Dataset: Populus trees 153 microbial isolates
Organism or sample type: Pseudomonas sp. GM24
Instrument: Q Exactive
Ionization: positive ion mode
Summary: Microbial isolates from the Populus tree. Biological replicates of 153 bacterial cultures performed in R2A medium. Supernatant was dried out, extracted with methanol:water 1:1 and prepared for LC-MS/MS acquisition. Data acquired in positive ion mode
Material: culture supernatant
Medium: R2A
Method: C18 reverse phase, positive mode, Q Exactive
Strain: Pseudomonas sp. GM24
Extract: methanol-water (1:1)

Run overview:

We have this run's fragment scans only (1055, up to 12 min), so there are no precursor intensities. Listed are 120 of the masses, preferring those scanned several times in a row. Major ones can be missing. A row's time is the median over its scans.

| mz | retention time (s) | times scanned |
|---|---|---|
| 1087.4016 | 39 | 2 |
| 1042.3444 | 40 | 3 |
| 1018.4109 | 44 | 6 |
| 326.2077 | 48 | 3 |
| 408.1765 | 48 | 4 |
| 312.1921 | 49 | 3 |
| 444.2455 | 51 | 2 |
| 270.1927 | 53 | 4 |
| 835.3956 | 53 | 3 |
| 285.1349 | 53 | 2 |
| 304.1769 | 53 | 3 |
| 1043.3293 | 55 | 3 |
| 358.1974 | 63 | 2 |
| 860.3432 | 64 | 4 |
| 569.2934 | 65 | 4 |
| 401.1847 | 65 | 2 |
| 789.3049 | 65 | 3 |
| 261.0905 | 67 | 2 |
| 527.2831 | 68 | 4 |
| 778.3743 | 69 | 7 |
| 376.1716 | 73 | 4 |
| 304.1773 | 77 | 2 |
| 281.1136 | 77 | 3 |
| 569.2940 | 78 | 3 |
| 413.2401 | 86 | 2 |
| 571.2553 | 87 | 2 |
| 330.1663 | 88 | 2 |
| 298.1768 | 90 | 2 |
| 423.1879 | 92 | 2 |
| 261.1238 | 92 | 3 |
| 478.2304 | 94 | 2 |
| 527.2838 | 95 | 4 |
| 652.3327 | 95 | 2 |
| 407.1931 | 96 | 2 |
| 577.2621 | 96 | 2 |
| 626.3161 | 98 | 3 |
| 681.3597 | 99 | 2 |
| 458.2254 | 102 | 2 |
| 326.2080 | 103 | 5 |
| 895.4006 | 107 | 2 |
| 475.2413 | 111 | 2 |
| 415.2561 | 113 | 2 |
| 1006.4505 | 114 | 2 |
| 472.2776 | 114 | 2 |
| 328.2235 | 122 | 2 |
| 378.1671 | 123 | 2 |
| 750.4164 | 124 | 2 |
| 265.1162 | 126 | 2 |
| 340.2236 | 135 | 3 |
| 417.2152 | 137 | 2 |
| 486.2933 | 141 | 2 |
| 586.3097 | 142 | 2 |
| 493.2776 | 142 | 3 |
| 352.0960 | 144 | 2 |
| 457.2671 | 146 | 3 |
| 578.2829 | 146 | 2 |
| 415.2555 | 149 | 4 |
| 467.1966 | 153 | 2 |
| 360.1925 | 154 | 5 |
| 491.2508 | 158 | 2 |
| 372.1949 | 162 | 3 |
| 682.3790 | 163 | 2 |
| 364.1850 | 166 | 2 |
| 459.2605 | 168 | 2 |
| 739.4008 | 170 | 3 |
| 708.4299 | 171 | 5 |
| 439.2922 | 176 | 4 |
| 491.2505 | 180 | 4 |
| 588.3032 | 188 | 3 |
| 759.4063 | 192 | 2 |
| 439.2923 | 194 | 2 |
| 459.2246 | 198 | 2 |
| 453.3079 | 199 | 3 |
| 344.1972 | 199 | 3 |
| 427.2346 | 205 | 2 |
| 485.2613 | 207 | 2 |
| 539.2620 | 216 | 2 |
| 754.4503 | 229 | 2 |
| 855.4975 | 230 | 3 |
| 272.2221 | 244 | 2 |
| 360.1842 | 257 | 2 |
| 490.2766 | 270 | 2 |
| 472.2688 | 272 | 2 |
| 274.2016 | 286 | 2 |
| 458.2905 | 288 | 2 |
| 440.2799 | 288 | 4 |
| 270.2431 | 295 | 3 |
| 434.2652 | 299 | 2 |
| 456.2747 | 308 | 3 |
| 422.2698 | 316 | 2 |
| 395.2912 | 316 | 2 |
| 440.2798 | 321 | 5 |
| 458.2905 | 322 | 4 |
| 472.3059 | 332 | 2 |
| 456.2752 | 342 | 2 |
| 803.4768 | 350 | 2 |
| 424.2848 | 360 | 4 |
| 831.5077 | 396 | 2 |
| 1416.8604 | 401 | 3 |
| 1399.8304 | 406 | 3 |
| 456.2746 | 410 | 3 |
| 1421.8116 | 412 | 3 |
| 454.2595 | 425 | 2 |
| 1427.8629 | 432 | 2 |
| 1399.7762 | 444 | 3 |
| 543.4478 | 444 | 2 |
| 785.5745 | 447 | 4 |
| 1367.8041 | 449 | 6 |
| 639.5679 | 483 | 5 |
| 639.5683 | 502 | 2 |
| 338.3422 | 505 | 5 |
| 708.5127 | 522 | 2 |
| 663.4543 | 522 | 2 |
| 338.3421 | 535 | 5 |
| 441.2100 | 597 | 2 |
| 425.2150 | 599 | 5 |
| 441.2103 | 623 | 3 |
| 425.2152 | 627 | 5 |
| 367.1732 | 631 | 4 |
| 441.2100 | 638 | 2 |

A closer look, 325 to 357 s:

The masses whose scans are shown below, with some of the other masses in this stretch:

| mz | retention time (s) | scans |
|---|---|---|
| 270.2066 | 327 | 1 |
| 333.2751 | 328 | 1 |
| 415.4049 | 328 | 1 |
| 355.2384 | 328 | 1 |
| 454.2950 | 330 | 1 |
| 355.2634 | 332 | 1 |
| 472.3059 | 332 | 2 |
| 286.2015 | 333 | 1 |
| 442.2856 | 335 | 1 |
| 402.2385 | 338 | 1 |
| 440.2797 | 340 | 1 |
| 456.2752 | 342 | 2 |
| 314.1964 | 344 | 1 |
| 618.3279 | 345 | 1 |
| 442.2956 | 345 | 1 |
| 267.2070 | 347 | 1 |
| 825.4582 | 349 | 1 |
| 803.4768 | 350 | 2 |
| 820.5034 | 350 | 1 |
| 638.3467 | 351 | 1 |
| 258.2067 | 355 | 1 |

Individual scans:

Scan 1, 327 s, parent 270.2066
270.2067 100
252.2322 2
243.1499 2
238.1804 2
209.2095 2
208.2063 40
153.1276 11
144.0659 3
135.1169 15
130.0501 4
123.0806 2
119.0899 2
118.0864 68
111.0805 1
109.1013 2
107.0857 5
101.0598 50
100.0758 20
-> Ion C15H28NO3+, likely [M+H]+ of C15H27NO3; structure open. (p = 0.72).
Fragment ions:
- m/z 100.0758 C5H10NO+
- m/z 101.0598 C5H9O2+
- m/z 107.0857 C8H11+
- m/z 118.0864 C5H12NO2+
- m/z 130.0501 C5H8NO3+
- m/z 135.1169 C10H15+
- m/z 144.0659 C6H10NO3+
- m/z 153.1276 C10H17O+
- m/z 208.2063 C14H26N+
- m/z 270.2067 C15H28NO3+ (precursor)

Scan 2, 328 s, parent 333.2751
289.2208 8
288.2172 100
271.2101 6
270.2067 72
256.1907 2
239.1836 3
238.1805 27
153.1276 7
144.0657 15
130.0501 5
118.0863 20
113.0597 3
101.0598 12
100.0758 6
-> Ion C17H37N2O4+, likely [M+NH4]+ of C17H33NO4; structure open. (p = 0.82).
Fragment ions:
- m/z 100.0758 C5H10NO+
- m/z 101.0598 C5H9O2+
- m/z 118.0863 C5H12NO2+
- m/z 130.0501 C5H8NO3+
- m/z 144.0657 C6H10NO3+
- m/z 153.1276 C10H17O+
- m/z 238.1805 C14H24NO2+
- m/z 270.2067 C15H28NO3+
- m/z 288.2172 C15H30NO4+

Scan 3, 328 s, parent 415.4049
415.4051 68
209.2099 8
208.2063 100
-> Possibly a dimer of the ion at 208.2063. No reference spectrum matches. Candidate ion formulas, none certain: C28H51N2+, score 0.51.

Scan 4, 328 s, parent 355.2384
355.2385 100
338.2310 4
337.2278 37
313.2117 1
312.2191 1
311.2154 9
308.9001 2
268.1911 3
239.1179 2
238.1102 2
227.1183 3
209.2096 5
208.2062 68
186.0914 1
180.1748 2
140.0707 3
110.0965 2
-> Composition C22H31N2O2+; not identified further. (p = 0.95).
Fragment ions:
- m/z 140.0707 C7H10NO2+
- m/z 208.2062 C14H26N+
- m/z 227.1183 C14H15N2O+
- m/z 337.2278 C22H29N2O+
- m/z 355.2385 C22H31N2O2+ (precursor)

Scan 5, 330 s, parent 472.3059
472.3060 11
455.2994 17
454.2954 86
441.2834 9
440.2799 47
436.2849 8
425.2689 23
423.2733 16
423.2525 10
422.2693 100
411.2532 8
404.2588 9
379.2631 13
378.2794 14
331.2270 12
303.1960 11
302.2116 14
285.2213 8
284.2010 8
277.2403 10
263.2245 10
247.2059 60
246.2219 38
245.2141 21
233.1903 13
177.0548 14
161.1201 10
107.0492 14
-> Composition C28H42NO5+; not identified further. (p = 0.92).
Fragment ions:
- m/z 107.0492 C7H7O+
- m/z 177.0548 C10H9O3+
- m/z 233.1903 C16H25O+
- m/z 245.2141 C17H27N+•
- m/z 246.2219 C17H28N+
- m/z 247.2059 C17H27O+
- m/z 277.2403 C18H31NO+•
- m/z 284.2010 C19H26NO+
- m/z 285.2213 C20H29O+
- m/z 302.2116 C19H28NO2+
- m/z 303.1960 C19H27O3+
- m/z 331.2270 C21H31O3+
- m/z 378.2794 C26H36NO+
- m/z 379.2631 C26H35O2+
- m/z 404.2588 C27H34NO2+
- m/z 411.2532 C26H35O4+
- m/z 422.2693 C27H36NO3+
- m/z 423.2525 C27H35O4+
- m/z 425.2689 C27H37O4+
- m/z 436.2849 C28H38NO3+
- m/z 440.2799 C27H38NO4+
- m/z 454.2954 C28H40NO4+
- m/z 472.3060 C28H42NO5+ (precursor)

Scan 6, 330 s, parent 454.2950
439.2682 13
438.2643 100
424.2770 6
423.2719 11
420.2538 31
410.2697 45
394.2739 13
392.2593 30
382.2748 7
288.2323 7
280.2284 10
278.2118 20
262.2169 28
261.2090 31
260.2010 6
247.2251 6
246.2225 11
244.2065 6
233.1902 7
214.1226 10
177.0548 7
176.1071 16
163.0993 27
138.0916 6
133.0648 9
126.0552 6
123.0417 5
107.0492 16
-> Tentative composition C28H40NO4+. (p = 0.83).
Fragment ions:
- m/z 107.0492 C7H7O+
- m/z 126.0552 C6H8NO2+
- m/z 133.0648 C9H9O+
- m/z 138.0916 C8H12NO+
- m/z 163.0993 C10H13NO+•
- m/z 176.1071 C11H14NO+
- m/z 177.0548 C10H9O3+
- m/z 214.1226 C14H16NO+
- m/z 233.1902 C16H25O+
- m/z 244.2065 C17H26N+
- m/z 246.2225 C17H28N+
- m/z 260.2010 C17H26NO+
- m/z 261.2090 C17H27NO+•
- m/z 262.2169 C17H28NO+
- m/z 278.2118 C17H28NO2+
- m/z 280.2284 C17H30NO2+
- m/z 288.2323 C19H30NO+
- m/z 382.2748 C25H36NO2+
- m/z 392.2593 C26H34NO2+
- m/z 394.2739 C26H36NO2+
- m/z 410.2697 C26H36NO3+
- m/z 420.2538 C27H34NO3+
- m/z 438.2643 C27H36NO4+

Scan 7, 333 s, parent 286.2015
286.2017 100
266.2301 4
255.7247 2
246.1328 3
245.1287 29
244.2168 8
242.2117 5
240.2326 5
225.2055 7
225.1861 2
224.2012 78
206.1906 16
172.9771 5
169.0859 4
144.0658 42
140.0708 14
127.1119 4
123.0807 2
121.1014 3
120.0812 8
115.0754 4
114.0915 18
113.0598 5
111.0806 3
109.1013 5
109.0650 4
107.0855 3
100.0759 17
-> Composition C15H28NO4+; not identified further. (p = 1.00).
Fragment ions:
- m/z 100.0759 C5H10NO+
- m/z 109.0650 C7H9O+
- m/z 109.1013 C8H13+
- m/z 111.0806 C7H11O+
- m/z 113.0598 C6H9O2+
- m/z 114.0915 C6H12NO+
- m/z 115.0754 C6H11O2+
- m/z 120.0812 C8H10N+
- m/z 127.1119 C8H15O+
- m/z 140.0708 C7H10NO2+
- m/z 144.0658 C6H10NO3+
- m/z 169.0859 C9H13O3+
- m/z 206.1906 C14H24N+
- m/z 224.2012 C14H26NO+
- m/z 242.2117 C14H28NO2+
- m/z 286.2017 C15H28NO4+ (precursor)

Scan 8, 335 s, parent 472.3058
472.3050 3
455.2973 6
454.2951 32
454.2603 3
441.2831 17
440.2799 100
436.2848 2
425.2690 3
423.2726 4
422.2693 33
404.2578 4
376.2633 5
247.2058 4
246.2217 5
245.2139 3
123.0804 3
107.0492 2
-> Composition C28H42NO5+; not identified further. (p = 0.92).
Fragment ions:
- m/z 246.2217 C17H28N+
- m/z 376.2633 C26H34NO+
- m/z 404.2578 C27H34NO2+
- m/z 422.2693 C27H36NO3+
- m/z 440.2799 C27H38NO4+
- m/z 454.2951 C28H40NO4+
- m/z 472.3050 C28H42NO5+ (precursor)

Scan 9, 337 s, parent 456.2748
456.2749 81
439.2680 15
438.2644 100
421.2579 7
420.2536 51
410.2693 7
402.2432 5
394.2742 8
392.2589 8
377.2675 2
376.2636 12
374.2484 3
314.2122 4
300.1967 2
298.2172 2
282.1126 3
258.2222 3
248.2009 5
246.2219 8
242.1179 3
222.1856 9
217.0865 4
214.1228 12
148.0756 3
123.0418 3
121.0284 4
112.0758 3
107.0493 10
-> Composition C27H38NO5+; not identified further. (p = 1.00).
Fragment ions:
- m/z 107.0493 C7H7O+
- m/z 214.1228 C14H16NO+
- m/z 222.1856 C14H24NO+
- m/z 246.2219 C17H28N+
- m/z 248.2009 C16H26NO+
- m/z 314.2122 C20H28NO2+
- m/z 376.2636 C26H34NO+
- m/z 392.2589 C26H34NO2+
- m/z 394.2742 C26H36NO2+
- m/z 402.2432 C27H32NO2+
- m/z 410.2693 C26H36NO3+
- m/z 420.2536 C27H34NO3+
- m/z 438.2644 C27H36NO4+
- m/z 456.2749 C27H38NO5+ (precursor)

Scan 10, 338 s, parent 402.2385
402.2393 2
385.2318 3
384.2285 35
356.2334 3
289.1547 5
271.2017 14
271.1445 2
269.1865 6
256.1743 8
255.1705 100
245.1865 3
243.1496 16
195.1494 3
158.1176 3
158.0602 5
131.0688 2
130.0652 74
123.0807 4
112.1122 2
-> Ion C22H32N3O4+, likely [M+H]+ of C22H31N3O4; structure open. (p = 0.95).
Fragment ions:
- m/z 130.0652 C9H8N+
- m/z 158.0602 C10H8NO+
- m/z 243.1496 C15H19N2O+
- m/z 255.1705 C13H23N2O3+
- m/z 269.1865 C14H25N2O3+
- m/z 271.2017 C14H27N2O3+
- m/z 289.1547 C16H21N2O3+
- m/z 384.2285 C22H30N3O3+
- m/z 402.2393 C22H32N3O4+ (precursor)

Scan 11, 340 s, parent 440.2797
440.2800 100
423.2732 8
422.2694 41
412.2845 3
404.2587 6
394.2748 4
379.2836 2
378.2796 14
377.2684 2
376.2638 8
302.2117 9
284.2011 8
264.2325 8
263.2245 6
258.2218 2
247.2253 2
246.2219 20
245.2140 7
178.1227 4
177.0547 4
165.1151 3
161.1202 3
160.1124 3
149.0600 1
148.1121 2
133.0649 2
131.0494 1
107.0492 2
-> Composition C27H38NO4+; not identified further. (p = 1.00).
Fragment ions:
- m/z 107.0492 C7H7O+
- m/z 148.1121 C10H14N+
- m/z 160.1124 C11H14N+
- m/z 177.0547 C10H9O3+
- m/z 178.1227 C11H16NO+
- m/z 245.2140 C17H27N+•
- m/z 246.2219 C17H28N+
- m/z 258.2218 C18H28N+
- m/z 263.2245 C17H29NO+•
- m/z 264.2325 C17H30NO+
- m/z 284.2011 C19H26NO+
- m/z 302.2117 C19H28NO2+
- m/z 376.2638 C26H34NO+
- m/z 378.2796 C26H36NO+
- m/z 394.2748 C26H36NO2+
- m/z 404.2587 C27H34NO2+
- m/z 412.2845 C26H38NO3+
- m/z 422.2694 C27H36NO3+
- m/z 440.2800 C27H38NO4+ (precursor)

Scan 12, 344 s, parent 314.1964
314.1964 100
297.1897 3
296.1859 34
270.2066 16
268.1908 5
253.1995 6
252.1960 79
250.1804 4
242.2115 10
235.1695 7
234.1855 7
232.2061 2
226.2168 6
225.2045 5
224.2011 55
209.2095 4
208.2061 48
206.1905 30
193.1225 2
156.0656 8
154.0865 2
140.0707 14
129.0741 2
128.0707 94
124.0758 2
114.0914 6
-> Composition C16H28NO5+; not identified further. (p = 0.99).
Fragment ions:
- m/z 114.0914 C6H12NO+
- m/z 128.0707 C6H10NO2+
- m/z 140.0707 C7H10NO2+
- m/z 156.0656 C7H10NO3+
- m/z 206.1905 C14H24N+
- m/z 208.2061 C14H26N+
- m/z 224.2011 C14H26NO+
- m/z 226.2168 C14H28NO+
- m/z 234.1855 C15H24NO+
- m/z 235.1695 C15H23O2+
- m/z 242.2115 C14H28NO2+
- m/z 250.1804 C15H24NO2+
- m/z 252.1960 C15H26NO2+
- m/z 268.1908 C15H26NO3+
- m/z 270.2066 C15H28NO3+
- m/z 296.1859 C16H26NO4+
- m/z 314.1964 C16H28NO5+ (precursor)

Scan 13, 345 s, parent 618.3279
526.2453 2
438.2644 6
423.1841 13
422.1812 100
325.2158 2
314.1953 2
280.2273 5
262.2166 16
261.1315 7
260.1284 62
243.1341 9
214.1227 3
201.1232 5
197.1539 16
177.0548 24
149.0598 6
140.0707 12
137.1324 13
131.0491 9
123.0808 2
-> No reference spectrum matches. Formula: undetermined. By mass alone: 140.0707 C7H10NO2+, 137.1324 C10H17+.

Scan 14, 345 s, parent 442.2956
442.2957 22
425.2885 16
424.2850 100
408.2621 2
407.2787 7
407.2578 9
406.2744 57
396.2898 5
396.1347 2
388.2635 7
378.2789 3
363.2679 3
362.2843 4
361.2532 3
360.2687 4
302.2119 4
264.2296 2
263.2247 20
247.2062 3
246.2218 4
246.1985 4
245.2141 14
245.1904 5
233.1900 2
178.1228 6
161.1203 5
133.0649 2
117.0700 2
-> Ion C27H40NO4+, likely [M+H]+ of C27H39NO4; structure open. (p = 0.86).
Fragment ions:
- m/z 178.1228 C11H16NO+
- m/z 245.1904 C17H25O+
- m/z 245.2141 C17H27N+•
- m/z 246.2218 C17H28N+
- m/z 263.2247 C17H29NO+•
- m/z 360.2687 C26H34N+
- m/z 388.2635 C27H34NO+
- m/z 396.2898 C26H38NO2+
- m/z 406.2744 C27H36NO2+
- m/z 407.2578 C27H35O3+
- m/z 424.2850 C27H38NO3+
- m/z 442.2957 C27H40NO4+ (precursor)

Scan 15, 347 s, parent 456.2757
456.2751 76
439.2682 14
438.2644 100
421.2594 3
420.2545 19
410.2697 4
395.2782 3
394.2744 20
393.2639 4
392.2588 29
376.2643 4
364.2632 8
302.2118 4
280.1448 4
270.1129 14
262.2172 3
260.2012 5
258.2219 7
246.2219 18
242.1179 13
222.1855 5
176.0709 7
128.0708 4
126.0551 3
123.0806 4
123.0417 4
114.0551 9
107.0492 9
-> Composition C27H38NO5+; not identified further. (p = 1.00).
Fragment ions:
- m/z 107.0492 C7H7O+
- m/z 114.0551 C5H8NO2+
- m/z 123.0806 C8H11O+
- m/z 128.0708 C6H10NO2+
- m/z 176.0709 C10H10NO2+
- m/z 222.1855 C14H24NO+
- m/z 242.1179 C15H16NO2+
- m/z 246.2219 C17H28N+
- m/z 258.2219 C18H28N+
- m/z 260.2012 C17H26NO+
- m/z 270.1129 C16H16NO3+
- m/z 364.2632 C25H34NO+
- m/z 392.2588 C26H34NO2+
- m/z 394.2744 C26H36NO2+
- m/z 410.2697 C26H36NO3+
- m/z 420.2545 C27H34NO3+
- m/z 438.2644 C27H36NO4+
- m/z 456.2751 C27H38NO5+ (precursor)

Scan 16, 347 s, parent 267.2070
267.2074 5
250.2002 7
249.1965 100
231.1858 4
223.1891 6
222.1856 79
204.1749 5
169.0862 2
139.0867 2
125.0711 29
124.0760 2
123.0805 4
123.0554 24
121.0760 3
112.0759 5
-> Ion C15H27N2O2+, likely [M+H]+ of C15H26N2O2; structure open. (p = 0.82).
Fragment ions:
- m/z 112.0759 C6H10NO+
- m/z 123.0554 C6H7N2O+
- m/z 125.0711 C6H9N2O+
- m/z 204.1749 C14H22N+
- m/z 222.1856 C14H24NO+
- m/z 231.1858 C15H23N2+
- m/z 249.1965 C15H25N2O+
- m/z 267.2074 C15H27N2O2+ (precursor)

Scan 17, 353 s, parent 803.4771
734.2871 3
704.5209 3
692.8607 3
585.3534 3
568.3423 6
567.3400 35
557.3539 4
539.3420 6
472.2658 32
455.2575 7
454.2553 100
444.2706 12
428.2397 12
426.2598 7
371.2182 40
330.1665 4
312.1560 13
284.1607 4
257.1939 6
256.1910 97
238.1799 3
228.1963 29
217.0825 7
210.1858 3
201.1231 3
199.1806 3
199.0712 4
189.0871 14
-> Tentative composition C37H67N6O13+. (p = 0.67).
Fragment ions:
- m/z 189.0871 C7H13N2O4+
- m/z 217.0825 C8H13N2O5+
- m/z 228.1963 C13H26NO2+
- m/z 256.1910 C14H26NO3+
- m/z 312.1560 C14H22N3O5+
- m/z 330.1665 C14H24N3O6+
- m/z 426.2598 C21H36N3O6+
- m/z 428.2397 C20H34N3O7+
- m/z 444.2706 C21H38N3O7+
- m/z 454.2553 C22H36N3O7+
- m/z 472.2658 C22H38N3O8+

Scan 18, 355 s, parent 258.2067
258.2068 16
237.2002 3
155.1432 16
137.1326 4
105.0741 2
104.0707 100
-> Ion C14H28NO3+, likely [M+H]+ of C14H27NO3; structure open. (p = 0.75).
Fragment ions:
- m/z 104.0707 C4H10NO2+
- m/z 155.1432 C10H19O+
- m/z 258.2068 C14H28NO3+ (precursor)

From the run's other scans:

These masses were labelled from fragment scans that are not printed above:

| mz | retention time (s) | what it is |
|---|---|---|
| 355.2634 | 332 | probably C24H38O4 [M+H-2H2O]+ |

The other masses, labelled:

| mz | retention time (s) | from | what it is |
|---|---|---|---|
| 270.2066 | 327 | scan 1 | probably C15H27NO3 [M+H]+ |
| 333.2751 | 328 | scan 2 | probably C17H33NO4 [M+NH4]+ |
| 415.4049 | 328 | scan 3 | unlabelled |
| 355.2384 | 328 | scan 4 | C22H31N2O2+ |
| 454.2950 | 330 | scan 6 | tentatively C28H40NO4+ |
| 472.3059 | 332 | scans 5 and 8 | C28H42NO5+ |
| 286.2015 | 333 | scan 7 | C15H28NO4+ |
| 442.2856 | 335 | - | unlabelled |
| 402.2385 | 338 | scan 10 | probably C22H31N3O4 [M+H]+ |
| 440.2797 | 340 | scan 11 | C27H38NO4+ |
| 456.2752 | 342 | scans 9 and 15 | C27H38NO5+ |
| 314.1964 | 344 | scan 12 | C16H28NO5+ |
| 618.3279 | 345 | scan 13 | unlabelled |
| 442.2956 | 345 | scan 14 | probably C27H39NO4 [M+H]+ |
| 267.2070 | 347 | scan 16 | probably C15H26N2O2 [M+H]+ |
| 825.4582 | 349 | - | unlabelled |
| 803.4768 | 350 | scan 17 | tentatively C37H67N6O13+ |
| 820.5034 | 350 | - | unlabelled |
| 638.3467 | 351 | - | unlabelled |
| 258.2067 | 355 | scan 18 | probably C14H27NO3 [M+H]+ |